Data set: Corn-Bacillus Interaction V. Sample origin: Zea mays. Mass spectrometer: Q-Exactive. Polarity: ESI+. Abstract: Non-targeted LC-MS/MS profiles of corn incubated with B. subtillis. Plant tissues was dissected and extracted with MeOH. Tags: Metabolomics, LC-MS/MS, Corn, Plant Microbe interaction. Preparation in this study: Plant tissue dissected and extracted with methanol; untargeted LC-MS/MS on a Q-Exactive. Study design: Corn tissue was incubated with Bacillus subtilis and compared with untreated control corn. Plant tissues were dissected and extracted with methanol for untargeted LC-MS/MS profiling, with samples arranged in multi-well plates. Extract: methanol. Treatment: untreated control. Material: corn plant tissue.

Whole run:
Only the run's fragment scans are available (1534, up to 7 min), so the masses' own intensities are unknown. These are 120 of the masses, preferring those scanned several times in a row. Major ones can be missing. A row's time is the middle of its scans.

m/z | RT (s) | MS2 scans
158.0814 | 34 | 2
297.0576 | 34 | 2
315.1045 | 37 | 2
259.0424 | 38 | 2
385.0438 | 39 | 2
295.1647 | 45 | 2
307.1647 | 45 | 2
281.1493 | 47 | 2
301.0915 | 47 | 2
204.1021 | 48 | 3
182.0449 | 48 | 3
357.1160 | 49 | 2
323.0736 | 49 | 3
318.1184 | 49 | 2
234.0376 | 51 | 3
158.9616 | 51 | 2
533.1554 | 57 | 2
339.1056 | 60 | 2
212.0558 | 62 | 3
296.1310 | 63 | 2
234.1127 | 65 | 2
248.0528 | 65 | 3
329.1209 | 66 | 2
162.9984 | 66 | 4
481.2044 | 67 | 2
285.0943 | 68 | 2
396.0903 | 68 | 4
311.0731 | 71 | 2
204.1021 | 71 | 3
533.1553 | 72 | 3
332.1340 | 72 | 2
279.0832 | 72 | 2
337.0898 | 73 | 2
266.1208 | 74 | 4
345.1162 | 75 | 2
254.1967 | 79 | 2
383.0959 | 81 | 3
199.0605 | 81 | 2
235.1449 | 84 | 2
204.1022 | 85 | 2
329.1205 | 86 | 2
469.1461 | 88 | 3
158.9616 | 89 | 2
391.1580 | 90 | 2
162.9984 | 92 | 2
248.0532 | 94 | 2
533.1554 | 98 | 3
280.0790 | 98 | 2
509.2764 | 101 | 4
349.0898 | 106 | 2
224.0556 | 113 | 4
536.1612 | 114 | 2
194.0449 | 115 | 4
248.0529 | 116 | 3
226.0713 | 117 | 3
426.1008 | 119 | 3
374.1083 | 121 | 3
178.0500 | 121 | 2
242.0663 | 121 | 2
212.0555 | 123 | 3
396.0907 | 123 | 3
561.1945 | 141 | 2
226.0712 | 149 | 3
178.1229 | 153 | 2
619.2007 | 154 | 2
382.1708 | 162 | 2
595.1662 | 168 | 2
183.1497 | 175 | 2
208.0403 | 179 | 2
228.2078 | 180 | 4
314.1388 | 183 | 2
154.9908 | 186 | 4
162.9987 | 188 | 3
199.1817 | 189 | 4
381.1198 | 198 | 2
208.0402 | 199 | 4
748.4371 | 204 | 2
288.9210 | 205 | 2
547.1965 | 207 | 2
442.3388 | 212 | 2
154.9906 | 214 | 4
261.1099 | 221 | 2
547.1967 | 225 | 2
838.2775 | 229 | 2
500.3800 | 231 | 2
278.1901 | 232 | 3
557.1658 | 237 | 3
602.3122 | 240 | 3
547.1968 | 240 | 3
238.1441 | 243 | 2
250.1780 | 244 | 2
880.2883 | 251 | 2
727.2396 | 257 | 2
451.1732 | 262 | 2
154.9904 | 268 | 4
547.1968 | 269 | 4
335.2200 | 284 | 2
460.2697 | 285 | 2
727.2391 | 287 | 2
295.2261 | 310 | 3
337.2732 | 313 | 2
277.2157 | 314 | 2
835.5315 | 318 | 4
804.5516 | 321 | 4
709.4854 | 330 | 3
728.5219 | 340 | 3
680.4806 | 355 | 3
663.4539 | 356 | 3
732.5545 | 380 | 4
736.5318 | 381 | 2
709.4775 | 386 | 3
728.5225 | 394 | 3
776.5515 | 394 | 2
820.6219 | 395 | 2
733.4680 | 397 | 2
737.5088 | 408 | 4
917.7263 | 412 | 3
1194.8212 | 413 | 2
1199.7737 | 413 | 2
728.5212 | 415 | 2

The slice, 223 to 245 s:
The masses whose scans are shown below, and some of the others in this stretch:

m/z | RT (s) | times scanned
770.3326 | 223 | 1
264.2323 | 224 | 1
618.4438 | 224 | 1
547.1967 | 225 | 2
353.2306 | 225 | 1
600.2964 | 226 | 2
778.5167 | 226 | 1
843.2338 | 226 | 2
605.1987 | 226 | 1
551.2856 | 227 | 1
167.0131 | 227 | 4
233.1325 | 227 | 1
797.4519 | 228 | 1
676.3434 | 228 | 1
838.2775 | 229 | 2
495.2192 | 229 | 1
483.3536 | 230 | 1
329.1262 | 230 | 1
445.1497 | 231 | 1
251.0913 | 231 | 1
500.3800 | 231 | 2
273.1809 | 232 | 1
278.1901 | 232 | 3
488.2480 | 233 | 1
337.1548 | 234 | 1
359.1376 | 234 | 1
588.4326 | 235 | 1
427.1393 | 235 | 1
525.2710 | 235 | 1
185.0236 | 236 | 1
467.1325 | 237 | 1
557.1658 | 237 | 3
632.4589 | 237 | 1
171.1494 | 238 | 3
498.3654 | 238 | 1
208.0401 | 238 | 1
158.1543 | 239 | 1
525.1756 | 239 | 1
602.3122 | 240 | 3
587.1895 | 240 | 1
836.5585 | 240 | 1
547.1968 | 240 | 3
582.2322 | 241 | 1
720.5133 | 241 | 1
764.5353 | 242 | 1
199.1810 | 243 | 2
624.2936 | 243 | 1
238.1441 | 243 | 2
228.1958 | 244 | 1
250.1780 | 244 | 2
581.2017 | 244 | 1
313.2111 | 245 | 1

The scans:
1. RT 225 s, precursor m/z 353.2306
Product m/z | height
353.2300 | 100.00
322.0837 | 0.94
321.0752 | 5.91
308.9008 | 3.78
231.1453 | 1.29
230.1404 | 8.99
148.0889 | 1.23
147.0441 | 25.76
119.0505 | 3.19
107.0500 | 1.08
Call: Ion formula probably C20H33O5+. A better scan would help confirm this.
Peak formulas, by exact mass:
- 107.0500 C7H7O+
- 147.0441 C9H7O2+
- 353.2300 C20H33O5+ precursor

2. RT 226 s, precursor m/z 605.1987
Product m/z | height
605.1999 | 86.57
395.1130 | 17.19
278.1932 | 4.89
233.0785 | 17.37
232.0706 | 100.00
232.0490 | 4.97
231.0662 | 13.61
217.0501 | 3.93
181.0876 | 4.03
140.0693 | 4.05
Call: Ion C31H34NaO11+, likely [M+Na]+ of C31H34O11; structure open.
Peak formulas, by exact mass:
- 231.0662 C13H11O4+
- 232.0706 C11H13NaO4+•
- 233.0785 C11H14NaO4+
- 395.1130 C22H19O7+
- 605.1999 C31H34NaO11+ precursor

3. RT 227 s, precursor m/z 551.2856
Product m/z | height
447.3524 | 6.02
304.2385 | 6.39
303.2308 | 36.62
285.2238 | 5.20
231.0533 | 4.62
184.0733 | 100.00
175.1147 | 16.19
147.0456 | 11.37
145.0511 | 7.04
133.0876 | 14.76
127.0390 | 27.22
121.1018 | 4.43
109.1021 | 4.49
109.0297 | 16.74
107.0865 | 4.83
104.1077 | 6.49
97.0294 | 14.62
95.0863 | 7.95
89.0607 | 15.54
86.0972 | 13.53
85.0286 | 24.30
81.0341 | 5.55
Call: Fragments with one fitting formula: 104.1077 C5H14NO+, 95.0863 C7H11+, 86.0972 C5H12N+, 85.0286 C4H5O2+, 81.0341 C5H5O+.

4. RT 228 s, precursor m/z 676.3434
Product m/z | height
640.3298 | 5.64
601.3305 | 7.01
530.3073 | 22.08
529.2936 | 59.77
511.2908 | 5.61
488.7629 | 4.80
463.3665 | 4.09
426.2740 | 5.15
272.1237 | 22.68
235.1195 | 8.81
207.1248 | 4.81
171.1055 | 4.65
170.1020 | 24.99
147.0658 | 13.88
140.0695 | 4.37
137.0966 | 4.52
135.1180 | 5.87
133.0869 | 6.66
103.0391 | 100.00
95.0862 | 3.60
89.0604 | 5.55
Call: Fragments with one fitting formula: 103.0391 C4H7O3+, 89.0604 C4H9O2+.

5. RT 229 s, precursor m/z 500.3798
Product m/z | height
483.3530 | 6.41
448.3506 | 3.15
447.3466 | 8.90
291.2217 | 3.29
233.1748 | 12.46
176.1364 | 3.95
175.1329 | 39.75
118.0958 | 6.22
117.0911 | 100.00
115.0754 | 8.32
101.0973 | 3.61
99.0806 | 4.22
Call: Likely PPG (8), CC(O)COC(C)COC(C)COC(C)COC(C)COC(C)COC(C)COC(C)CO (C24H50O9, [M+NH4]+). Class: Organooxygen compounds.
Candidates for C24H50O9 [M+NH4]+, with the chance of each:
- PPG (8), CC(O)COC(C)COC(C)COC(C)COC(C)COC(C)COC(C)COC(C)CO: 0.77
- OCCCOCCCOCCCOCCCOCCCOCCCOCCCOCCCO: 0.05
- CC(O)COC(C)COC(C)COC(C)COCC(C)OCC(C)OCC(C)OCC(C)O: 0.04
- something else: 0.14
Peak formulas, by exact mass:
- 99.0806 C6H11O+
- 115.0754 C6H11O2+
- 117.0911 C6H13O2+
- 175.1329 C9H19O3+
- 233.1748 C12H25O4+
- 483.3530 C24H51O9+

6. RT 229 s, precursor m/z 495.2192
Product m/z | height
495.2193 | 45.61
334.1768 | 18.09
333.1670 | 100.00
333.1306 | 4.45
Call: Ion C23H36NaO10+, likely [M+Na]+ of C23H36O10; structure open.
Peak formulas, by exact mass:
- 333.1306 C16H22NaO6+
- 333.1670 C17H26NaO5+
- 495.2193 C23H36NaO10+ precursor

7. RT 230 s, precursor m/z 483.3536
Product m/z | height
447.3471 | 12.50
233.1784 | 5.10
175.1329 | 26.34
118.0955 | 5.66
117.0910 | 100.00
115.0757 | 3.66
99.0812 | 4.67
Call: Elutes with scan 5, and together they fit one molecule, C24H50O9, as [M+NH4]+ there and [M+H]+ here. Tentatively PPG (8), CC(O)COC(C)COC(C)COC(C)COC(C)COC(C)COC(C)COC(C)CO (C24H50O9, [M+H]+). Class: Organooxygen compounds.
Candidates for C24H50O9 [M+H]+, with the chance of each:
- PPG (8), CC(O)COC(C)COC(C)COC(C)COC(C)COC(C)COC(C)COC(C)CO: 0.62
- CC(O)COC(C)COC(C)COC(C)COCC(C)OCC(C)OCC(C)OCC(C)O: 0.06
- OCCCOCCCOCCCOCCCOCCCOCCCOCCCOCCCO: 0.06
- something else: 0.26
Peak formulas, by exact mass:
- 99.0812 C6H11O+
- 117.0910 C6H13O2+
- 175.1329 C9H19O3+

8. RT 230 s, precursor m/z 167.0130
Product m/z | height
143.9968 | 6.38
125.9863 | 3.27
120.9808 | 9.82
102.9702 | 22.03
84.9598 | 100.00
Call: Likely inorganic or metal-containing ion.

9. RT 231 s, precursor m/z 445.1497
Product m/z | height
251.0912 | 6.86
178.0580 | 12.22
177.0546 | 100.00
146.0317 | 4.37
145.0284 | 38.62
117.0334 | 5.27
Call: Tentatively Diferuloyl glycerol, COc1cc(C=CC(=O)OCC(O)COC(=O)C=Cc2ccc(O)c(OC)c2)ccc1O (C23H24O9, [M+H]+). Class: Cinnamic acids and derivatives.
Candidates for C23H24O9 [M+H]+, with the chance of each:
- Diferuloyl glycerol, COc1cc(C=CC(=O)OCC(O)COC(=O)C=Cc2ccc(O)c(OC)c2)ccc1O: 0.61
- 1,2-diferuloyl-glycerol, COc1cc(C=CC(=O)OCC(CO)OC(=O)C=Cc2ccc(O)c(OC)c2)ccc1O: 0.26
- something else: 0.13
Peak formulas, by exact mass:
- 117.0334 C8H5O+
- 145.0284 C9H5O2+
- 177.0546 C10H9O3+
- 251.0912 C13H15O5+

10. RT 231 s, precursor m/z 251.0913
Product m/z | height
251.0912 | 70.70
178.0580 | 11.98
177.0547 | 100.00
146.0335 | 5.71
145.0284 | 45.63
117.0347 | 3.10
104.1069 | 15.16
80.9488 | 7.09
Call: Ion formula probably C13H15O5+.
Candidates, with the chance of each:
- 1-feruloyl-glycerol, COc1cc(C=CC(=O)OCC(O)CO)ccc1O as [M+H-H2O]+: 0.10
- COc1cc(C=CC(=O)OCC2CO2)ccc1O as [M+H]+: 0.06
- something else: 0.84
Peak formulas, by exact mass:
- 145.0284 C9H5O2+
- 177.0547 C10H9O3+
- 251.0912 C13H15O5+ precursor

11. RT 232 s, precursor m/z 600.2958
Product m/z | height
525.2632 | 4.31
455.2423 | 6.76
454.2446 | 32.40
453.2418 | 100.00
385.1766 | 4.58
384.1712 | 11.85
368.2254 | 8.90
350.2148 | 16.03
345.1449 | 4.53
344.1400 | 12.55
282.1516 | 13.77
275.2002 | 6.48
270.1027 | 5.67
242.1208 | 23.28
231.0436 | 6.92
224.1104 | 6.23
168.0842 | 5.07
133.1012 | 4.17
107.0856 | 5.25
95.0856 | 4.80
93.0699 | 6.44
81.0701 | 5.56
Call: Ion formula probably C28H46N3O9S+. A better scan would help confirm this.
Peak formulas, by exact mass:
- 81.0701 C6H9+
- 93.0699 C7H9+
- 95.0856 C7H11+
- 107.0856 C8H11+
- 133.1012 C10H13+
- 168.0842 C9H14NS+
- 224.1104 C12H18NOS+
- 242.1208 C12H20NO2S+
- 270.1027 C18H12N3+
- 275.2002 C18H27O2+
- 282.1516 C15H24NO2S+
- 344.1400 C15H24N2O5S+•
- 350.2148 C20H32NO2S+
- 368.2254 C20H34NO3S+
- 384.1712 C18H28N2O5S+•
- 453.2418 C23H37N2O5S+
- 525.2632 C26H41N2O7S+

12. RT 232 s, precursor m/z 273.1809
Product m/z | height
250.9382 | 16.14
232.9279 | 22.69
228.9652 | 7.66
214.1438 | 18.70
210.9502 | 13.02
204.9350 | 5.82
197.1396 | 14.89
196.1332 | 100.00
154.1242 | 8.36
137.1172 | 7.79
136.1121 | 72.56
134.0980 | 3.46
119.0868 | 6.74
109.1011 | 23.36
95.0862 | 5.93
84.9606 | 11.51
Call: Ion C13H25N2O4+, likely [M+NH4]+ of C13H21NO4; structure open.
Peak formulas, by exact mass:
- 95.0862 C7H11+
- 109.1011 C8H13+
- 136.1121 C9H14N+
- 196.1332 C11H18NO2+
- 214.1438 C11H20NO3+

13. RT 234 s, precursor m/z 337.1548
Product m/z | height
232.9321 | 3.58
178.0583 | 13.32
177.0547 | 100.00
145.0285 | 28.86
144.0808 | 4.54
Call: Likely COc1cc(C=CC(=O)NCCc2c[nH]c3ccccc23)ccc1O (C20H20N2O3, [M+H]+).
Candidates for C20H20N2O3 [M+H]+, with the chance of each:
- COc1cc(C=CC(=O)NCCc2c[nH]c3ccccc23)ccc1O: 0.76
- something else: 0.24
Peak formulas, by exact mass:
- 144.0808 C10H10N+ (*CCc1c[nH]c2ccccc12)
- 145.0285 C9H5O2+
- 177.0547 C10H9O3+ feruloyl acylium

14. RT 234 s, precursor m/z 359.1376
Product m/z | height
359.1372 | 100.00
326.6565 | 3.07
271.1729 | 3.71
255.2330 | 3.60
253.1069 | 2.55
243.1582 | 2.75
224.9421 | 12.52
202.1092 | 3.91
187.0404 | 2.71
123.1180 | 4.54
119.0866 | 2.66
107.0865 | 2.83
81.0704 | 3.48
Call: Appears at about the same time as scan 13, and the two masses fit one molecule, C20H20N2O3, as [M+H]+ there and [M+Na]+ here. The ion is then C20H20N2NaO3+.

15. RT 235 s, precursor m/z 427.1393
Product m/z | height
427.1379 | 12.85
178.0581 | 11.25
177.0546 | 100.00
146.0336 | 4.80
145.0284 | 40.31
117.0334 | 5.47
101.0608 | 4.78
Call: Ion formula probably C23H23O8+.
Candidates, with the chance of each:
- Diferuloyl glycerol, COc1cc(C=CC(=O)OCC(O)COC(=O)C=Cc2ccc(O)c(OC)c2)ccc1O as [M+H-H2O]+: 0.24
- COc1cc(C=CC(=O)C(CC(=O)O)=C(O)C=Cc2ccc(O)c(OC)c2)ccc1O as [M+H]+: 0.05
- 1,2-diferuloyl-glycerol, COc1cc(C=CC(=O)OCC(CO)OC(=O)C=Cc2ccc(O)c(OC)c2)ccc1O as [M+H-H2O]+: 0.04
- something else: 0.67
Peak formulas, by exact mass:
- 117.0334 C8H5O+
- 145.0284 C9H5O2+
- 177.0546 C10H9O3+
- 427.1379 C23H23O8+ precursor

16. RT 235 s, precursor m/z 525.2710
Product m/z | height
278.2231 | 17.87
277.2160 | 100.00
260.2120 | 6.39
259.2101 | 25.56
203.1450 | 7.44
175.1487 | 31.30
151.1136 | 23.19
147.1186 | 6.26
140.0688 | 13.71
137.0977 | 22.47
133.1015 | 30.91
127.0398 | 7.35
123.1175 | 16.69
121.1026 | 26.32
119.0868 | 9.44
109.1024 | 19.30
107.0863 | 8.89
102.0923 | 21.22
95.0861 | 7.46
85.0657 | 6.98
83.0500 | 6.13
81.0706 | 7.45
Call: Ion C27H41O10+, likely [M+H]+ of C27H40O10; structure open.
Peak formulas, by exact mass:
- 81.0706 C6H9+
- 83.0500 C5H7O+
- 85.0657 C5H9O+
- 95.0861 C7H11+
- 107.0863 C8H11+
- 123.1175 C9H15+
- 127.0398 C6H7O3+
- 133.1015 C10H13+
- 175.1487 C13H19+
- 277.2160 C18H29O2+
- 278.2231 C18H30O2+•

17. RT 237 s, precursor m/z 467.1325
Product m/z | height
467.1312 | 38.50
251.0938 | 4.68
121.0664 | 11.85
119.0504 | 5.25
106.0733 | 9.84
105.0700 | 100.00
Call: Tentatively Diferuloyl glycerol, COc1cc(C=CC(=O)OCC(O)COC(=O)C=Cc2ccc(O)c(OC)c2)ccc1O or a related isomer (C23H24O9, [M+Na]+). This ion alone may not settle the call.
Peak formulas, by exact mass:
- 105.0700 C8H9+
- 467.1312 C23H24NaO9+ precursor

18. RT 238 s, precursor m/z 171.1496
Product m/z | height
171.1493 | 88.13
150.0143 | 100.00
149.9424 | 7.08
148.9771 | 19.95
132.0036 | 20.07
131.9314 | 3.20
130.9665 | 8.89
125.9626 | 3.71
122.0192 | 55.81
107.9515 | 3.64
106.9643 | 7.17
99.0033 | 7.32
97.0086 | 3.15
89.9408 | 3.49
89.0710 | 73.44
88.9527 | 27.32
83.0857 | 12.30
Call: Ion formula probably C9H19N2O+. This spectrum alone may not be enough to confirm it. Much of the strong signal is not assigned to this ion.

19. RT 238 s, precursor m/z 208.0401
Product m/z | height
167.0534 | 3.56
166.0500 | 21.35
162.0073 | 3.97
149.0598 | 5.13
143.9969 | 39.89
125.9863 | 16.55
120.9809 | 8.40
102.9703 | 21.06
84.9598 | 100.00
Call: Probably not a sample metabolite as such: calcium adduct ion, CaC7H10N3O2+. A better scan would help confirm this.

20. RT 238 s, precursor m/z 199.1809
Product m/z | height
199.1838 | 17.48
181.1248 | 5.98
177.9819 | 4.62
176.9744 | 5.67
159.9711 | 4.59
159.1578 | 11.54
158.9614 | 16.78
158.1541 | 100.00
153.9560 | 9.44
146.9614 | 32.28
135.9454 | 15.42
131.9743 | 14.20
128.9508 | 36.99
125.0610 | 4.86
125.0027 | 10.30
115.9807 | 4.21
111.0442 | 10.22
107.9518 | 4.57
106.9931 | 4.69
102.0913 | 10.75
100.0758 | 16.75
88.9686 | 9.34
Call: Ion formula C11H23N2O+; adduct and structure open. This ion alone may not settle the call. Much of the strong signal is not assigned to this ion.

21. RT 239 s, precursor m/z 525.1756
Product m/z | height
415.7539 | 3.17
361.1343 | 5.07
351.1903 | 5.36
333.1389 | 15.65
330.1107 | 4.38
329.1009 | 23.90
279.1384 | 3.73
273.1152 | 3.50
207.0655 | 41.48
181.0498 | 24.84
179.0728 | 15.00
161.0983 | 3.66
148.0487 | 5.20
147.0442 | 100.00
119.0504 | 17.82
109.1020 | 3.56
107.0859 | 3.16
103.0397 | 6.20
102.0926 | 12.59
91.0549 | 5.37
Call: Fragments with one fitting formula: 103.0397 C4H7O3+, 91.0549 C7H7+.

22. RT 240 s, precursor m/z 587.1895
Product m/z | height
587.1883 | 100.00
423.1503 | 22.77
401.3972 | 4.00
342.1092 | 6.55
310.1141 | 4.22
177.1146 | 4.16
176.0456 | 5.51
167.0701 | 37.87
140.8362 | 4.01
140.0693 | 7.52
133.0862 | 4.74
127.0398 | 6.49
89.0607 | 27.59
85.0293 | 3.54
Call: Ion C31H32NaO10+, likely [M+Na]+ of C31H32O10; structure open. This ion alone may not settle the call.
Peak formulas, by exact mass:
- 85.0293 C4H5O2+
- 89.0607 C4H9O2+
- 127.0398 C6H7O3+
- 133.0862 C6H13O3+
- 167.0701 C9H11O3+
- 587.1883 C31H32NaO10+ precursor

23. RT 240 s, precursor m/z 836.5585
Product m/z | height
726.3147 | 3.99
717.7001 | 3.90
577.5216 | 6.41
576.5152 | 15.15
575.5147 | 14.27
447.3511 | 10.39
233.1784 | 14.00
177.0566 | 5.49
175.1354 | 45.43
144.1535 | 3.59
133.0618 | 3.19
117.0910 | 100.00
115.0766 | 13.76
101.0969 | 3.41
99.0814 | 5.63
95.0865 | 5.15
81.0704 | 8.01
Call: Ion formula probably C39H82NO17+.
Peak formulas, by exact mass:
- 81.0704 C6H9+
- 95.0865 C7H11+
- 99.0814 C6H11O+
- 117.0910 C6H13O2+
- 175.1354 C12H17N+•
- 233.1784 C15H23NO+•
- 447.3511 C31H45NO+•
- 577.5216 C37H69O4+

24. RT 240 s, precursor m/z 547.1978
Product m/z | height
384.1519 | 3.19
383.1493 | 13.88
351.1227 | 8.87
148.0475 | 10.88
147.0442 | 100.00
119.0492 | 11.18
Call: Ion C31H31O9+, likely [M+H]+ of C31H30O9; structure open.
Peak formulas, by exact mass:
- 119.0492 C8H7O+
- 147.0442 C9H7O2+
- 351.1227 C21H19O5+
- 383.1493 C22H23O6+

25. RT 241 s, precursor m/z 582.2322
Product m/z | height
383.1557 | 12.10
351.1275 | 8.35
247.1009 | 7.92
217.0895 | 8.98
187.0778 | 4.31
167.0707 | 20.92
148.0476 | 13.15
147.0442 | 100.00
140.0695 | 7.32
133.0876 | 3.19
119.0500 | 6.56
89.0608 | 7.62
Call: Comes out with scan 22, and together they fit one molecule, C31H32O10, as [M+Na]+ there and [M+NH4]+ here. The ion is then C31H36NO10+.
Peak formulas, by exact mass:
- 119.0500 C8H7O+
- 147.0442 C9H7O2+
- 167.0707 C9H11O3+
- 351.1275 C14H23O10+
- 383.1557 C18H25NO8+•

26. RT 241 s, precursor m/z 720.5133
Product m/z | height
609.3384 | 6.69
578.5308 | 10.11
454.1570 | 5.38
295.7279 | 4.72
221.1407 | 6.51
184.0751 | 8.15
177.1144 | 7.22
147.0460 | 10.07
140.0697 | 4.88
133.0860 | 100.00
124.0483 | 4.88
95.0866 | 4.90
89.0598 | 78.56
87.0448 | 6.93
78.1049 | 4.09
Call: Fragments with one fitting formula: 133.0860 C6H13O3+, 89.0598 C4H9O2+, 87.0448 C4H7O2+.

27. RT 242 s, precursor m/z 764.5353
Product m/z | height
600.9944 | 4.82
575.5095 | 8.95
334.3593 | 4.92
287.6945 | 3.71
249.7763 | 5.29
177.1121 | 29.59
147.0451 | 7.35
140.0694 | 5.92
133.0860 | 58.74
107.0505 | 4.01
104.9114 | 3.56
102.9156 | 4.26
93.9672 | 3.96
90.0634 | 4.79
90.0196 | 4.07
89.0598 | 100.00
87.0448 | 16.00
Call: Ion formula probably C36H78NO15+. Class: Organooxygen compounds.
Candidates for C36H74O15 [M+NH4]+, with the chance of each:
- CCCCCCCCOCCOCCOCCOCCOCCOCCOCCOCCOCCOCCOCCOCCOCCOCCO: 0.43
- something else: 0.57
Peak formulas, by exact mass:
- 87.0448 C4H7O2+
- 89.0598 C4H9O2+
- 133.0860 C6H13O3+
- 147.0451 C9H7O2+
- 177.1121 C8H17O4+

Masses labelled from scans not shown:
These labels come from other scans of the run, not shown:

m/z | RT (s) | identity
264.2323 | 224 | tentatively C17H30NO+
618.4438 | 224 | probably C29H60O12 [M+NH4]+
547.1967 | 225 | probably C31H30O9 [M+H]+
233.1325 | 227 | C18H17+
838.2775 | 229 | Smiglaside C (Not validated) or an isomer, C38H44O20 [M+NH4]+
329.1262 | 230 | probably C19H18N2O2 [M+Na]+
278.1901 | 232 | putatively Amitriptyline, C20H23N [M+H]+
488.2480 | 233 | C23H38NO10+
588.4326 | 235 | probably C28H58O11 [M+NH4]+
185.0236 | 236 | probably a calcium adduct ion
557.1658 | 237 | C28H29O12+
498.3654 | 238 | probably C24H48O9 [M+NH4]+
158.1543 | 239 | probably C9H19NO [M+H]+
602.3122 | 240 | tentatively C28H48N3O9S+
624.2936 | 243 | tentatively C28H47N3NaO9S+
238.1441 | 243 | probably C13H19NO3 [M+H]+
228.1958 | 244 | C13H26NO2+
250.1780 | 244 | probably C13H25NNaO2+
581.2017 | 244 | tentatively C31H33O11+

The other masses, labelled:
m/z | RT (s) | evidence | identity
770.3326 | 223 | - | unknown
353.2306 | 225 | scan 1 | tentatively C20H33O5+
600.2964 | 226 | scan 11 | tentatively C28H46N3O9S+
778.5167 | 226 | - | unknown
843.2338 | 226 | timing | probably [M+Na]+ of the molecule that gives 838.2775 (Smiglaside C (Not validated) or an isomer)
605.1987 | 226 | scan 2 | probably C31H34O11 [M+Na]+
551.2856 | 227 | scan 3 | unknown
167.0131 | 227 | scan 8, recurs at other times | probably an inorganic or metal-containing ion (perhaps background, or a peak's tail)
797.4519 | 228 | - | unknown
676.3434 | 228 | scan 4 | unknown
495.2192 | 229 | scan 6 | probably C23H36O10 [M+Na]+
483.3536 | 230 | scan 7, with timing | probably [M+H]+ of the molecule that gives 500.3800 (likely PPG (8)), usually a lab contaminant
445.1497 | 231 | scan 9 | tentatively Diferuloyl glycerol, C23H24O9 [M+H]+
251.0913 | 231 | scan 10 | tentatively C13H15O5+
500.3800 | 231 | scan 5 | likely PPG (8), C24H50O9 [M+NH4]+, usually a lab contaminant
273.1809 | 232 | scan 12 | probably C13H21NO4 [M+NH4]+
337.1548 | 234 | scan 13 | likely COc1cc(C=CC(=O)NCCc2c[nH]c3ccccc23)ccc1O, C20H20N2O3 [M+H]+
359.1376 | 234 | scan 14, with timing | probably [M+Na]+ of the molecule that gives 337.1548 (likely COc1cc(C=CC(=O)NCCc2c[nH]c3ccccc23)ccc1O)
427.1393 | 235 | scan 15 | tentatively C23H23O8+
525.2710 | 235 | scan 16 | probably C27H40O10 [M+H]+
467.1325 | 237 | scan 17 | tentatively Diferuloyl glycerol or an isomer, C23H24O9 [M+Na]+
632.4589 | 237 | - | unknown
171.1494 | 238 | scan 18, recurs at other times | tentatively C9H19N2O+ (the spectrum may be mixed) (perhaps background, or a peak's tail)
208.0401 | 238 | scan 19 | probably a calcium adduct ion
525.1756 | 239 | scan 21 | unknown
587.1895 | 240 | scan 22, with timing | probably [M+Na]+ of the molecule that gives 582.2322 (C31H32O10)
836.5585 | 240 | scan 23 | tentatively C39H82NO17+
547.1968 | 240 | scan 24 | probably C31H30O9 [M+H]+
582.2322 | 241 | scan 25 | probably C31H32O10 [M+NH4]+
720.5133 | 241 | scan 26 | unknown
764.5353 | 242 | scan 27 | tentatively C36H78NO15+
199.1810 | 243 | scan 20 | probably C11H23N2O+ (the spectrum may be mixed)
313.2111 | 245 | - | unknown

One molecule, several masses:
- At 229 s, 2 masses probably come from one molecule, Smiglaside C (Not validated) or an isomer (C38H44O20): 838.2775 [M+NH4]+ and 843.2338 [M+Na]+.
- At 231 s, 2 masses probably come from one molecule, likely PPG (8) (C24H50O9), usually a lab contaminant: 500.3800 [M+NH4]+ and 483.3536 [M+H]+.
- At 234 s, 2 masses probably come from one molecule, likely COc1cc(C=CC(=O)NCCc2c[nH]c3ccccc23)ccc1O (C20H20N2O3): 337.1548 [M+H]+ and 359.1376 [M+Na]+.
- At 241 s, 2 masses probably come from one molecule, C31H32O10: 582.2322 [M+NH4]+ and 587.1895 [M+Na]+.